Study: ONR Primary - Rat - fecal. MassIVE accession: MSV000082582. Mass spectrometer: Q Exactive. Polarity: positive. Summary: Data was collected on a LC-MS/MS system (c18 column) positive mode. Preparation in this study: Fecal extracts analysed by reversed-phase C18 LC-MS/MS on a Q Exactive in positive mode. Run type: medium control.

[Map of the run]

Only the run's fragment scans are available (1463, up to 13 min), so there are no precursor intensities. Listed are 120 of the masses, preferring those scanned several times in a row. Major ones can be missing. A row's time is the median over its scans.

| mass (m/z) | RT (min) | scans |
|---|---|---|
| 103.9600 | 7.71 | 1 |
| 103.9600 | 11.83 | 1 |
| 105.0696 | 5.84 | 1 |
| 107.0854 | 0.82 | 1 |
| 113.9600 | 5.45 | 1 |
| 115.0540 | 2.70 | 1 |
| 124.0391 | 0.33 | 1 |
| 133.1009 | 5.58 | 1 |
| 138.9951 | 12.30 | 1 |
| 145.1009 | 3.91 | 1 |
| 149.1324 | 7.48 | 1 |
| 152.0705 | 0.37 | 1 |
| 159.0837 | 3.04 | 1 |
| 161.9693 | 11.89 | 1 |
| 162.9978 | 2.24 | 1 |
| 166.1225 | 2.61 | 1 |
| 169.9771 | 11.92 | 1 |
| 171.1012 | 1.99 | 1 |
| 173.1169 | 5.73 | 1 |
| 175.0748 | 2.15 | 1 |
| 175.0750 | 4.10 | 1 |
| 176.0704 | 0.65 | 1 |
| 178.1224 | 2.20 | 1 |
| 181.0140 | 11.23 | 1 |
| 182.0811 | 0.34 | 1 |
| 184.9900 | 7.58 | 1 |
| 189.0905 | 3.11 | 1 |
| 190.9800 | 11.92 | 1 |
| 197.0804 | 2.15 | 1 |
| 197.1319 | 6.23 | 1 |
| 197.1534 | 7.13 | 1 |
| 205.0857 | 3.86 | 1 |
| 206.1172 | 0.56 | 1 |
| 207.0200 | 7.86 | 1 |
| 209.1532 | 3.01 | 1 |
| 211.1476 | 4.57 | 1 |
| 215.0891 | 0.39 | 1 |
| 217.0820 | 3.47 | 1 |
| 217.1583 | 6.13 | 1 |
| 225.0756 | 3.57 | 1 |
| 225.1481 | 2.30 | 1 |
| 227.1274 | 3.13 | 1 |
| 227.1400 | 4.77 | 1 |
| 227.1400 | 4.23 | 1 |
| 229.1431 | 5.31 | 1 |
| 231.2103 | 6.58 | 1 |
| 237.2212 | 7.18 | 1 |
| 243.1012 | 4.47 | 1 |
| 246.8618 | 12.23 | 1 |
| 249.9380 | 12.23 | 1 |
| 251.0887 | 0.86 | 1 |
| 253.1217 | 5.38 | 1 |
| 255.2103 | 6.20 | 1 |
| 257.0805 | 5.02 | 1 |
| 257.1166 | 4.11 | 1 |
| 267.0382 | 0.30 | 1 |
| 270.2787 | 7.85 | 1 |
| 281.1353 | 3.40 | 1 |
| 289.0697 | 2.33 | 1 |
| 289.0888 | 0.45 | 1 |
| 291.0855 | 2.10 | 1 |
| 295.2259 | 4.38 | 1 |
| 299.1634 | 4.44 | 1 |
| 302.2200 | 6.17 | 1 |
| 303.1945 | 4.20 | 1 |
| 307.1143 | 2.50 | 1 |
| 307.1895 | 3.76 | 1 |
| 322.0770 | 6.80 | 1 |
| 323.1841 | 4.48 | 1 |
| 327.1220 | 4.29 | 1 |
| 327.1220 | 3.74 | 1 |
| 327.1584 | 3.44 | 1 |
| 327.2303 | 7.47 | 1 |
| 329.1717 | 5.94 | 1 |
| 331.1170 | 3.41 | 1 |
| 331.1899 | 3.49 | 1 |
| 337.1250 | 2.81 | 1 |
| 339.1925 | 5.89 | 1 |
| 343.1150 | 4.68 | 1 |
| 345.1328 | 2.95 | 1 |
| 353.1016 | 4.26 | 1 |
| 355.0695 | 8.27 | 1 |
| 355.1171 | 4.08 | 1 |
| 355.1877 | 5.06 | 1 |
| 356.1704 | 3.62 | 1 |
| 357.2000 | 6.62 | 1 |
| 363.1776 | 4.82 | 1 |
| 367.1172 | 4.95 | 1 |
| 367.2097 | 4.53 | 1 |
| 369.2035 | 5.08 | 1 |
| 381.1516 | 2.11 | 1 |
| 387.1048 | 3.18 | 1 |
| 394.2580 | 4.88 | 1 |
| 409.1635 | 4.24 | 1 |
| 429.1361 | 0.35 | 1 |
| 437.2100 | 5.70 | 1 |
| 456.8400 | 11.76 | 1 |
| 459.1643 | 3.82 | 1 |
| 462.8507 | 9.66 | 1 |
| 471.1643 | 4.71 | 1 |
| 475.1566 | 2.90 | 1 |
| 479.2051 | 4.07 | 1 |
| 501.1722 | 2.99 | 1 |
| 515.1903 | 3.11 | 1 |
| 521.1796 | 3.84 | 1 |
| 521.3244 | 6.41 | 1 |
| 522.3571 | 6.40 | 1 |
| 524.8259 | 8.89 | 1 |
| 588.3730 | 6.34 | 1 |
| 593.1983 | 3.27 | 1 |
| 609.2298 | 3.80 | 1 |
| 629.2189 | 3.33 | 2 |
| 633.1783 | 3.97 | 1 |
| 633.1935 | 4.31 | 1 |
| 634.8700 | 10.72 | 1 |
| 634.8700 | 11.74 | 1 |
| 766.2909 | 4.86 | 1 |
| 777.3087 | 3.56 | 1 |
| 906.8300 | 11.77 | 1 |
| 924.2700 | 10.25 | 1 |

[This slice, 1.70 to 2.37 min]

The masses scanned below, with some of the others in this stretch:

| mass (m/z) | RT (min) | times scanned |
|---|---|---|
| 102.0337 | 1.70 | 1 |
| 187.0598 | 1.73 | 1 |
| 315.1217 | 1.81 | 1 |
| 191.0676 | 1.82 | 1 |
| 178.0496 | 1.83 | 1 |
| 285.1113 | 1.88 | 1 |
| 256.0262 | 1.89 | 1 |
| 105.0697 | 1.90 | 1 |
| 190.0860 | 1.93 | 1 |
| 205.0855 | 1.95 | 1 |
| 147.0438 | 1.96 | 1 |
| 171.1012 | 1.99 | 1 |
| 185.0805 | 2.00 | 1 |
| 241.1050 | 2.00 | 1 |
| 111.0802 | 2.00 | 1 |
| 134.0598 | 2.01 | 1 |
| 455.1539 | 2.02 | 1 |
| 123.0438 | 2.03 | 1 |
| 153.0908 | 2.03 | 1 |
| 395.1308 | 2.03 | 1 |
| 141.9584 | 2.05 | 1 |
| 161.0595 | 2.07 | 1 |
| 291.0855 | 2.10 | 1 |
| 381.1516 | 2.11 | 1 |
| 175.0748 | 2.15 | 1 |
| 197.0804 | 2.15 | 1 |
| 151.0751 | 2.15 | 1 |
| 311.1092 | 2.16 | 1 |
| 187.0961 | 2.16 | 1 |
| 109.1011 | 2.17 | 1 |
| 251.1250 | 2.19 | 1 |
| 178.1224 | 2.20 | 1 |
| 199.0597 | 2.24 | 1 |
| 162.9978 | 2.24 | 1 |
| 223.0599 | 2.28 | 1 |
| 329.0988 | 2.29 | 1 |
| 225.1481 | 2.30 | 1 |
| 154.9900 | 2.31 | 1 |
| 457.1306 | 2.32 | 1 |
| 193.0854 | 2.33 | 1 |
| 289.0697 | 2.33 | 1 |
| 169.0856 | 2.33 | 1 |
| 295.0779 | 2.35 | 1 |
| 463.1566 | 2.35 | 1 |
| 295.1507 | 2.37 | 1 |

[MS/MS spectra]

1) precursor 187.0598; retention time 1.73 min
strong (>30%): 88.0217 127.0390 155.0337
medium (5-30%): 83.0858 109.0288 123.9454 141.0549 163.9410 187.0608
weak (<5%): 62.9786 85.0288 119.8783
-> Likely formula C8H10O5 ([M+H]+, ion C8H11O5+).
Peak formulas, by exact mass: 187.0608 precursor | 155.0337 C7H7O4+ loss of CH4O | 141.0549 C7H9O3+ loss of CH2O2 | 127.0390 C6H7O3+ loss of C2H4O2 | 109.0288 C6H5O2+ loss of C2H6O3 | 85.0288 C4H5O2+ loss of C4H6O3
Chance of each structure for C8H10O5 [M+H]+: 0.07 dimethyl (2Z,4E)-2-hydroxyhexa-2,4-dienedioate, COC(=O)C=CC=C(O)C(=O)OC | 0.03 4R-Talactone B, COC(=O)CC1=C(O)C(=O)OC1C | 0.90 none of these

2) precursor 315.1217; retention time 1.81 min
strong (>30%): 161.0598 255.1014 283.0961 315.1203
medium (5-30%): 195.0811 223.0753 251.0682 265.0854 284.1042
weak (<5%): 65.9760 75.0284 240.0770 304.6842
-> C18H19O5+ fits the precursor's mass; [M+H]+ of C18H18O5. Structure not assigned.
Peak formulas, by exact mass: 315.1203 precursor | 284.1042 C17H16O4+• | 283.0961 C17H15O4+ loss of CH4O | 265.0854 C17H13O3+ | 255.1014 C16H15O3+ loss of C2H4O2 | 223.0753 C15H11O2+ loss of C3H8O3 | 195.0811 C14H11O+ loss of C4H8O4 | 161.0598 C10H9O2+ loss of C8H10O3

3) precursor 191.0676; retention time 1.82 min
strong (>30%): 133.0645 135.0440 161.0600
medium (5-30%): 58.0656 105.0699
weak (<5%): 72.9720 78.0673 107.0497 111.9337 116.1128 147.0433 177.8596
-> Best ion formula, uncertain: C9H12NaO3+. This ion alone may not settle the call.
Peak formulas, by exact mass: 135.0440 C8H7O2+ | 133.0645 C9H9O+ | 105.0699 C8H9+ loss of CH3NaO3

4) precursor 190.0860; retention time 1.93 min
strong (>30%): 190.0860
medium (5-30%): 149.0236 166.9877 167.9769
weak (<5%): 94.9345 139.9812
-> Best ion formula, uncertain: C11H12NO2+.

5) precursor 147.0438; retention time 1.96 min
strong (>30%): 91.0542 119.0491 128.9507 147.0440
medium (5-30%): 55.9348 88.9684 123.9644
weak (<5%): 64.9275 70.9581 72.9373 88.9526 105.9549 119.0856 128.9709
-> Composition C9H7O2+; not identified further.
Peak formulas, by exact mass: 147.0440 precursor | 119.0491 C8H7O+ loss of CO | 91.0542 C7H7+ loss of C2O2

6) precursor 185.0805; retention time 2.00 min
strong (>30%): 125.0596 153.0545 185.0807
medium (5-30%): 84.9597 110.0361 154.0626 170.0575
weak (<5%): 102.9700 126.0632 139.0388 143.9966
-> C9H12O4, seen as [M+H]+. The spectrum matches 3,4,5-Trimethoxyphenol, COc1cc(O)cc(OC)c1OC (MSI level 2). (Benzenoids > Phenols).
Peak formulas, by exact mass: 185.0807 precursor | 154.0626 C8H10O3+• | 153.0545 C8H9O3+ loss of CH4O | 139.0388 C7H7O3+ loss of C2H6O | 125.0596 C7H9O2+ loss of C2H4O2

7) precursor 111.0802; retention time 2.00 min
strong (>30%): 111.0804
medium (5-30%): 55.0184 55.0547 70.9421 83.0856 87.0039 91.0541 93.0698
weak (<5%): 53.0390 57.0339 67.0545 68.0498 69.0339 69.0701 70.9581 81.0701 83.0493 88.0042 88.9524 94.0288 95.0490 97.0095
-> Composition C7H11O+; not identified further.
Peak formulas, by exact mass: 111.0804 precursor | 95.0490 C6H7O+ loss of CH4 | 93.0698 C7H9+ loss of H2O | 83.0856 C6H11+ loss of CO | 83.0493 C5H7O+ loss of C2H4 | 81.0701 C6H9+ loss of CH2O | 69.0339 C4H5O+ loss of C3H6 | 67.0545 C5H7+ loss of C2H4O | 57.0339 C3H5O+ loss of C4H6 | 55.0547 C4H7+ loss of C3H4O | 55.0184 C3H3O+ loss of C4H8 | 53.0390 C4H5+ loss of C3H6O

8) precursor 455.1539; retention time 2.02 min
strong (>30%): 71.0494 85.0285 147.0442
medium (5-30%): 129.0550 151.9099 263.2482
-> Composition C21H27O11+; not identified further.
Peak formulas, by exact mass: 147.0442 C9H7O2+ | 129.0550 C6H9O3+ | 85.0285 C4H5O2+ | 71.0494 C4H7O+
Chance of each structure for C21H28O12 [M+H-H2O]+: 0.13 CC1OC(OCC2OC(OC(=O)C=Cc3ccc(O)cc3)C(O)C(O)C2O)C(O)C(O)C1O | 0.87 none of these

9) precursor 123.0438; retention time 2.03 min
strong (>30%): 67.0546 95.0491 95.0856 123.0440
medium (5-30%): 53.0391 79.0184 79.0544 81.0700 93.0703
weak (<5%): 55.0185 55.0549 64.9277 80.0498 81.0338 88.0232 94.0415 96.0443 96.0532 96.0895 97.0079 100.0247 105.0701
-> Composition C7H7O2+; not identified further.
Peak formulas, by exact mass: 123.0440 precursor | 95.0491 C6H7O+ loss of CO | 79.0544 C6H7+ loss of CO2 | 79.0184 C5H3O+ loss of C2H4O | 67.0546 C5H7+ loss of C2O2 | 53.0391 C4H5+ loss of C3H2O2

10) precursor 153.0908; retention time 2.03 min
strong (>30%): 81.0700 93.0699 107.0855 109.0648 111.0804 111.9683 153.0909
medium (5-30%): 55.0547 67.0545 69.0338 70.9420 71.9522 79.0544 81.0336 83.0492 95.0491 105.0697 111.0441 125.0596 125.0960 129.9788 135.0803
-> Composition C9H13O2+; not identified further.
Peak formulas, by exact mass: 153.0909 precursor | 135.0803 C9H11O+ loss of H2O | 125.0960 C8H13O+ loss of CO | 125.0596 C7H9O2+ loss of C2H4 | 111.0804 C7H11O+ loss of C2H2O | 111.0441 C6H7O2+ loss of C3H6 | 109.0648 C7H9O+ loss of C2H4O | 107.0855 C8H11+ loss of CH2O2 | 105.0697 C8H9+ loss of CH4O2 | 95.0491 C6H7O+ loss of C3H6O | 93.0699 C7H9+ loss of C2H4O2 | 83.0492 C5H7O+ loss of C4H6O | 81.0700 C6H9+ loss of C3H4O2 | 81.0336 C5H5O+ loss of C4H8O | 79.0544 C6H7+ loss of C3H6O2 | 69.0338 C4H5O+ loss of C5H8O | 67.0545 C5H7+ loss of C4H6O2 | 55.0547 C4H7+ loss of C5H6O2

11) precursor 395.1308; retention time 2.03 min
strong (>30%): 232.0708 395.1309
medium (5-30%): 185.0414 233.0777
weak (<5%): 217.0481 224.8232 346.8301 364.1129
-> [M+Na]+ of Syringin (C17H24O9); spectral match. COc1cc(C=CCO)cc(OC)c1OC1OC(CO)C(O)C(O)C1O Isomers are not excluded. Belongs to Organooxygen compounds.
Peak formulas, by exact mass: 395.1309 precursor | 233.0777 C11H14NaO4+ loss of C6H10O5 | 232.0708 C11H13NaO4+• | 185.0414 C6H10NaO5+

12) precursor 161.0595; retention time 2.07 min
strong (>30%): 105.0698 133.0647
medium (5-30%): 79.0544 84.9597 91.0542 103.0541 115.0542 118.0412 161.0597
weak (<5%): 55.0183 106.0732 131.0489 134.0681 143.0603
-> Composition C10H9O2+; not identified further.
Peak formulas, by exact mass: 161.0597 precursor | 133.0647 C9H9O+ loss of CO | 115.0542 C9H7+ loss of CH2O2 | 105.0698 C8H9+ loss of C2O2 | 103.0541 C8H7+ loss of C2H2O2 | 91.0542 C7H7+ loss of C3H2O2 | 79.0544 C6H7+ loss of C4H2O2

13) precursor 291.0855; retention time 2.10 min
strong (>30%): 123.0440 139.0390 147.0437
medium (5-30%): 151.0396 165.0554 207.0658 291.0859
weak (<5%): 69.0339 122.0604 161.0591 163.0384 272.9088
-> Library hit: epicatechin; C15H14O6; [M+H]+; Oc1cc(O)c2c(c1)OC(c1ccc(O)c(O)c1)C(O)C2. The spectrum does not separate it from 3`,4,4`,5,7-Pentahydroxyflavan (Oc1cc(O)c2c(c1)OC(c1ccc(O)c(O)c1)CC2O). (Flavonoids).
Peak formulas, by exact mass: 291.0859 precursor | 207.0658 C11H11O4+ loss of C4H4O2 | 165.0554 C9H9O3+ loss of C6H6O3 | 163.0384 C9H7O3+ loss of C6H8O3 | 161.0591 C10H9O2+ loss of C5H6O4 | 151.0396 C8H7O3+ loss of C7H8O3 | 147.0437 C9H7O2+ loss of C6H8O4 | 139.0390 C7H7O3+ loss of C8H8O3 | 123.0440 C7H7O2+ loss of C8H8O4

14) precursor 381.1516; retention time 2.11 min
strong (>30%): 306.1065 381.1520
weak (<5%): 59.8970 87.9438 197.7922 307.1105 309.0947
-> Candidate ion formulas, none certain: C23H25O3S+ 0.10.

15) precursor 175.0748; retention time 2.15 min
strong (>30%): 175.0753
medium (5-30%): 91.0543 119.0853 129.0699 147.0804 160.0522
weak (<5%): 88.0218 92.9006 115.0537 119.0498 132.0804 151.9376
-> Composition C11H11O2+; not identified further.
Peak formulas, by exact mass: 175.0753 precursor | 160.0522 C10H8O2+• | 147.0804 C10H11O+ loss of CO | 129.0699 C10H9+ loss of CH2O2 | 119.0853 C9H11+ loss of C2O2 | 119.0498 C8H7O+ loss of C3H4O | 115.0537 C9H7+ loss of C2H4O2 | 91.0543 C7H7+ loss of C4H4O2

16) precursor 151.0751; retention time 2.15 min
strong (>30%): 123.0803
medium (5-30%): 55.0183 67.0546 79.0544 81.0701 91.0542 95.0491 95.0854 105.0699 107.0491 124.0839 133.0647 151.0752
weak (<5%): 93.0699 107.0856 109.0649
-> Composition C9H11O2+; not identified further.
Peak formulas, by exact mass: 151.0752 precursor | 133.0647 C9H9O+ loss of H2O | 123.0803 C8H11O+ loss of CO | 109.0649 C7H9O+ loss of C2H2O | 107.0491 C7H7O+ loss of C2H4O | 105.0699 C8H9+ loss of CH2O2 | 95.0854 C7H11+ loss of C2O2 | 95.0491 C6H7O+ loss of C3H4O | 91.0542 C7H7+ loss of C2H4O2 | 81.0701 C6H9+ loss of C3H2O2 | 79.0544 C6H7+ loss of C3H4O2 | 67.0546 C5H7+ loss of C4H4O2 | 55.0183 C3H3O+ loss of C6H8O
Chance of each structure for C9H12O3 [M+H-H2O]+: 0.12 4-(cyclopenten-1-yl)-4-oxobutanoic acid, O=C(O)CCC(=O)C1=CCCC1 | 0.08 3-(4-oxocyclohex-2-en-1-yl)propanoic acid, O=C(O)CCC1C=CC(=O)CC1 | 0.80 none of these

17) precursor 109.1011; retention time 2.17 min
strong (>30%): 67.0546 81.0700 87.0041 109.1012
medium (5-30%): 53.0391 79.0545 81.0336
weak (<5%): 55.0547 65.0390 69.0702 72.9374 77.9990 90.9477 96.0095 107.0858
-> Composition C8H13+; not identified further.
Peak formulas, by exact mass: 109.1012 precursor | 81.0700 C6H9+ loss of C2H4 | 79.0545 C6H7+ loss of C2H6 | 69.0702 C5H9+ loss of C3H4 | 67.0546 C5H7+ loss of C3H6 | 55.0547 C4H7+ loss of C4H6 | 53.0391 C4H5+ loss of C4H8

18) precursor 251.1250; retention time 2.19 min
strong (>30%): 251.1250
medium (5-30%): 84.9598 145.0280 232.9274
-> Best ion formula, uncertain: C12H20NaO4+.

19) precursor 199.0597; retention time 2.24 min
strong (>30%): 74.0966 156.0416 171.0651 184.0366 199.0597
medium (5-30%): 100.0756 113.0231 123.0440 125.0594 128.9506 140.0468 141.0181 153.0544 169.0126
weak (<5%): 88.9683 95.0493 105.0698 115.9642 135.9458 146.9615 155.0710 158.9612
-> Likely formula C9H10O5 ([M+H]+, ion C9H11O5+).
Peak formulas, by exact mass: 199.0597 precursor | 184.0366 C8H8O5+• | 171.0651 C8H11O4+ loss of CO | 169.0126 C7H5O5+ loss of C2H6 | 156.0416 C7H8O4+• | 153.0544 C8H9O3+ loss of CH2O2 | 141.0181 C6H5O4+ loss of C3H6O | 140.0468 C7H8O3+• | 125.0594 C7H9O2+ loss of C2H2O3 | 123.0440 C7H7O2+ loss of C2H4O3 | 113.0231 C5H5O3+ loss of C4H6O2
Chance of each structure for C9H10O5 [M+H]+: 0.11 3,4,5-trimethoxycyclohexa-3,5-diene-1,2-dione, COC1=CC(=O)C(=O)C(OC)=C1OC | 0.10 COC1=C(C)C(=O)C(O)=C(OC)C1=O | 0.05 COC1=C(OC)C(=O)C(O)=C(C)C1=O | 0.74 none of these

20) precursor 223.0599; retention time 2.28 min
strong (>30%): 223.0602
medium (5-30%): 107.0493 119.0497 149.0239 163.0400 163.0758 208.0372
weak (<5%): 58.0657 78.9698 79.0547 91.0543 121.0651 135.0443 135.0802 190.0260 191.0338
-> Likely formula C11H10O5 ([M+H]+, ion C11H11O5+). Likely class: Coumarins and derivatives.
Peak formulas, by exact mass: 223.0602 precursor | 208.0372 C10H8O5+• | 191.0338 C10H7O4+ loss of CH4O | 190.0260 C10H6O4+• | 149.0239 C8H5O3+ loss of C3H6O2 | 135.0802 C9H11O+ loss of C2O4 | 135.0443 C8H7O2+ loss of C3H4O3 | 121.0651 C8H9O+ loss of C3H2O4 | 119.0497 C8H7O+ loss of C3H4O4 | 107.0493 C7H7O+ loss of C4H4O4 | 91.0543 C7H7+ loss of C4H4O5 | 79.0547 C6H7+ loss of C5H4O5
Chance of each structure for C11H10O5 [M+H]+: 0.31 Isofraxidin, COc1cc2ccc(=O)oc2c(OC)c1O | 0.04 Fraxidin, COc1cc2ccc(=O)oc2c(O)c1OC | 0.04 methyl 3-methoxy-1-oxo-3H-2-benzofuran-5-carboxylate, COC(=O)c1ccc2c(c1)C(OC)OC2=O | 0.61 none of these

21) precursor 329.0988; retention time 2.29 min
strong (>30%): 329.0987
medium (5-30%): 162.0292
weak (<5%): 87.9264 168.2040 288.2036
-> Best ion formula, uncertain: C16H18NaO6+. This ion alone may not settle the call.
Peak formulas, by exact mass: 329.0987 precursor | 162.0292 C7H7NaO3+•

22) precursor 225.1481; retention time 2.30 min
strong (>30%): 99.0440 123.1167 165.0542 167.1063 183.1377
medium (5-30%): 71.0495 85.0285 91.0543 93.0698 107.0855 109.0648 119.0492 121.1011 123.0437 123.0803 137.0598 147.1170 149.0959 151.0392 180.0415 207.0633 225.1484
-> Likely formula C13H20O3 ([M+H]+, ion C13H21O3+).
Peak formulas, by exact mass: 225.1484 precursor | 183.1377 C11H19O2+ loss of C2H2O | 167.1063 C10H15O2+ loss of C3H6O | 149.0959 C10H13O+ loss of C3H8O2 | 147.1170 C11H15+ loss of C2H6O3 | 137.0598 C8H9O2+ loss of C5H12O | 123.1167 C9H15+ loss of C4H6O3 | 123.0803 C8H11O+ loss of C5H10O2 | 123.0437 C7H7O2+ loss of C6H14O | 121.1011 C9H13+ loss of C4H8O3 | 119.0492 C8H7O+ | 109.0648 C7H9O+ loss of C6H12O2 | 107.0855 C8H11+ loss of C5H10O3 | 99.0440 C5H7O2+ loss of C8H14O | 93.0698 C7H9+ loss of C6H12O3 | 91.0543 C7H7+ loss of C6H14O3 | 85.0285 C4H5O2+ loss of C9H16O | 71.0495 C4H7O+ loss of C9H14O2

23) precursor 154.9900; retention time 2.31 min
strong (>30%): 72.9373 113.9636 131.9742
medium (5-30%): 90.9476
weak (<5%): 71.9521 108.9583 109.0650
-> Likely inorganic or metal-containing ion.

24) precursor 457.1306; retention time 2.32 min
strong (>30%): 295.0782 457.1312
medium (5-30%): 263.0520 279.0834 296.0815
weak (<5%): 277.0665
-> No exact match. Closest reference: oleoside dimethyl ester, CC=C1C(OC2OC(CO)C(O)C(O)C2O)OC=C(C(=O)OC)C1CC(=O)OC ([M+Na]+ 441.1367), shifted by +15.9949 (+O). Formula C18H26O12, [M+Na]+. Reads as an extra oxygen (hydroxylated or oxidized form). The formula is firmer than the structure.
Peak formulas, by exact mass: 457.1312 precursor | 295.0782 C12H16NaO7+ loss of C6H10O5 | 279.0834 C12H16NaO6+ loss of C6H10O6 | 263.0520 C11H12NaO6+ loss of C7H14O6

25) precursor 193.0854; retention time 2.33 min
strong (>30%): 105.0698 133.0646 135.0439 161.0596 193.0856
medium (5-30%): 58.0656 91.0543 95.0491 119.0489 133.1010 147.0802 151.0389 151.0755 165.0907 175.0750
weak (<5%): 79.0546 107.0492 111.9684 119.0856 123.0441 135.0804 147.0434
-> Composition C11H13O3+; not identified further.
Peak formulas, by exact mass: 193.0856 precursor | 175.0750 C11H11O2+ loss of H2O | 165.0907 C10H13O2+ loss of CO | 161.0596 C10H9O2+ loss of CH4O | 151.0755 C9H11O2+ loss of C2H2O | 151.0389 C8H7O3+ loss of C3H6 | 147.0802 C10H11O+ loss of CH2O2 | 135.0439 C8H7O2+ loss of C3H6O | 133.0646 C9H9O+ loss of C2H4O2 | 119.0489 C8H7O+ loss of C3H6O2 | 105.0698 C8H9+ loss of C3H4O3 | 95.0491 C6H7O+ loss of C5H6O2 | 91.0543 C7H7+ loss of C4H6O3

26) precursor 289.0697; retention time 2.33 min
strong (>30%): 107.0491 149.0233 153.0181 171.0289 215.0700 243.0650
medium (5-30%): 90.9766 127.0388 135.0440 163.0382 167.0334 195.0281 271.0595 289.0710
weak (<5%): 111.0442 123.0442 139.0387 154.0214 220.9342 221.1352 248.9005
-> Neutral formula C15H12O6 ([M+H]+); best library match Dihydrokaempferol, SMILES O=C1c2c(O)cc(O)cc2OC(c2ccc(O)cc2)C1O. Compound class: Phenylpropanoids and polyketides > Flavonoids.
Peak formulas, by exact mass: 289.0710 precursor | 271.0595 C15H11O5+ loss of H2O | 243.0650 C14H11O4+ loss of CH2O2 | 215.0700 C13H11O3+ loss of C2H2O3 | 195.0281 C9H7O5+ (piece *C1Oc2cc(O)cc(O)c2C(=O)C1O) | 167.0334 C8H7O4+ loss of C7H6O2 | 163.0382 C9H7O3+ loss of C6H6O3 | 153.0181 C7H5O4+ loss of C8H8O2 | 149.0233 C8H5O3+ loss of C7H8O3 | 139.0387 C7H7O3+ loss of C8H6O3 | 135.0440 C8H7O2+ loss of C7H6O4 | 127.0388 C6H7O3+ loss of C9H6O3 | 123.0442 C7H7O2+ loss of C8H6O4 | 111.0442 C6H7O2+ loss of C9H6O4 | 107.0491 C7H7O+ loss of C8H6O5

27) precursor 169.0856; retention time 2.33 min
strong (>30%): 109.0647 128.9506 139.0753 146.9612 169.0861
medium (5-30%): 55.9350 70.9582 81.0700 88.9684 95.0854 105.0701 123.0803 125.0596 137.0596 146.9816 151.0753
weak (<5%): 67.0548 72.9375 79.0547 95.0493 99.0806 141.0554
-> Best ion formula, uncertain: C9H13O3+. Much of the strong signal is not assigned to this ion.

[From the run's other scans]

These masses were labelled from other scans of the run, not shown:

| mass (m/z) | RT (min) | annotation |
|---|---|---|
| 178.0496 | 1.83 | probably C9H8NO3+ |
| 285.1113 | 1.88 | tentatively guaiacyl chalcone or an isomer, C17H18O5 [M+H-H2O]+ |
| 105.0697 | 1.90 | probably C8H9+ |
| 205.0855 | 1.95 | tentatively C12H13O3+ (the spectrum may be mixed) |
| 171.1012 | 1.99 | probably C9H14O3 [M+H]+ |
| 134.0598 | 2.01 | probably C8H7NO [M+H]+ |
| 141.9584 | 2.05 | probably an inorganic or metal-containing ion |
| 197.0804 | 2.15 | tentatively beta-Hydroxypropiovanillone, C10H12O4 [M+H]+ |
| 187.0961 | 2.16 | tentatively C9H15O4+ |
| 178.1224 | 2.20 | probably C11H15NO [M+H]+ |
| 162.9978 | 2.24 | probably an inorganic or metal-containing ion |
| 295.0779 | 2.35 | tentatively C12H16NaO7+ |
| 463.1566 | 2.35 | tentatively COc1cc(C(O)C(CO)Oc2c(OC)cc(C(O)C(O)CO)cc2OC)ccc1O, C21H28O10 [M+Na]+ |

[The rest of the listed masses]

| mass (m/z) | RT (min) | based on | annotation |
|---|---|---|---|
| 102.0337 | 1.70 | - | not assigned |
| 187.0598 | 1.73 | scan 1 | probably C8H10O5 [M+H]+ |
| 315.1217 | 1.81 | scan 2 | probably C18H18O5 [M+H]+ |
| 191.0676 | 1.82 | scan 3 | tentatively C9H12NaO3+ |
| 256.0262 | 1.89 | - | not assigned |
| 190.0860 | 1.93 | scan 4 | tentatively C11H12NO2+ |
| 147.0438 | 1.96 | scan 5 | C9H7O2+ |
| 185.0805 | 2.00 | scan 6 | putatively 3,4,5-Trimethoxyphenol, C9H12O4 [M+H]+ |
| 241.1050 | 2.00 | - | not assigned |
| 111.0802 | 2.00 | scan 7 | C7H11O+ |
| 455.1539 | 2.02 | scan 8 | C21H27O11+ |
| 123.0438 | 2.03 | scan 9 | C7H7O2+ |
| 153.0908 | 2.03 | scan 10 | C9H13O2+ |
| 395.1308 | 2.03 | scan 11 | putatively Syringin or an isomer, C17H24O9 [M+Na]+ |
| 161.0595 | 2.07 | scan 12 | C10H9O2+ |
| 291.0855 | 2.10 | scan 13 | putatively epicatechin or an isomer, C15H14O6 [M+H]+ |
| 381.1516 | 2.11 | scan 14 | not assigned |
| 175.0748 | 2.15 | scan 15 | C11H11O2+ |
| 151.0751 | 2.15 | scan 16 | C9H11O2+ |
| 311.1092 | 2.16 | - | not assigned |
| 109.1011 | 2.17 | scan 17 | C8H13+ |
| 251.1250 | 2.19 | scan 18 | tentatively C12H20NaO4+ |
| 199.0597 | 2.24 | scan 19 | probably C9H10O5 [M+H]+ |
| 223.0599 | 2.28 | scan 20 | probably C11H10O5 [M+H]+ |
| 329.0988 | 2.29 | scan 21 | tentatively C16H18NaO6+ |
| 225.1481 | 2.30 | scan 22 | probably C13H20O3 [M+H]+ |
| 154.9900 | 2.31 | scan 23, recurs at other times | probably an inorganic or metal-containing ion (perhaps background, or a peak's tail) |
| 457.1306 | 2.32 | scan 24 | probably C18H26O12 [M+Na]+ |
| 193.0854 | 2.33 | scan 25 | C11H13O3+ |
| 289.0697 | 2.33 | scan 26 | putatively Dihydrokaempferol, C15H12O6 [M+H]+ |
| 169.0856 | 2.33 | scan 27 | tentatively C9H13O3+ (the spectrum may be mixed) |
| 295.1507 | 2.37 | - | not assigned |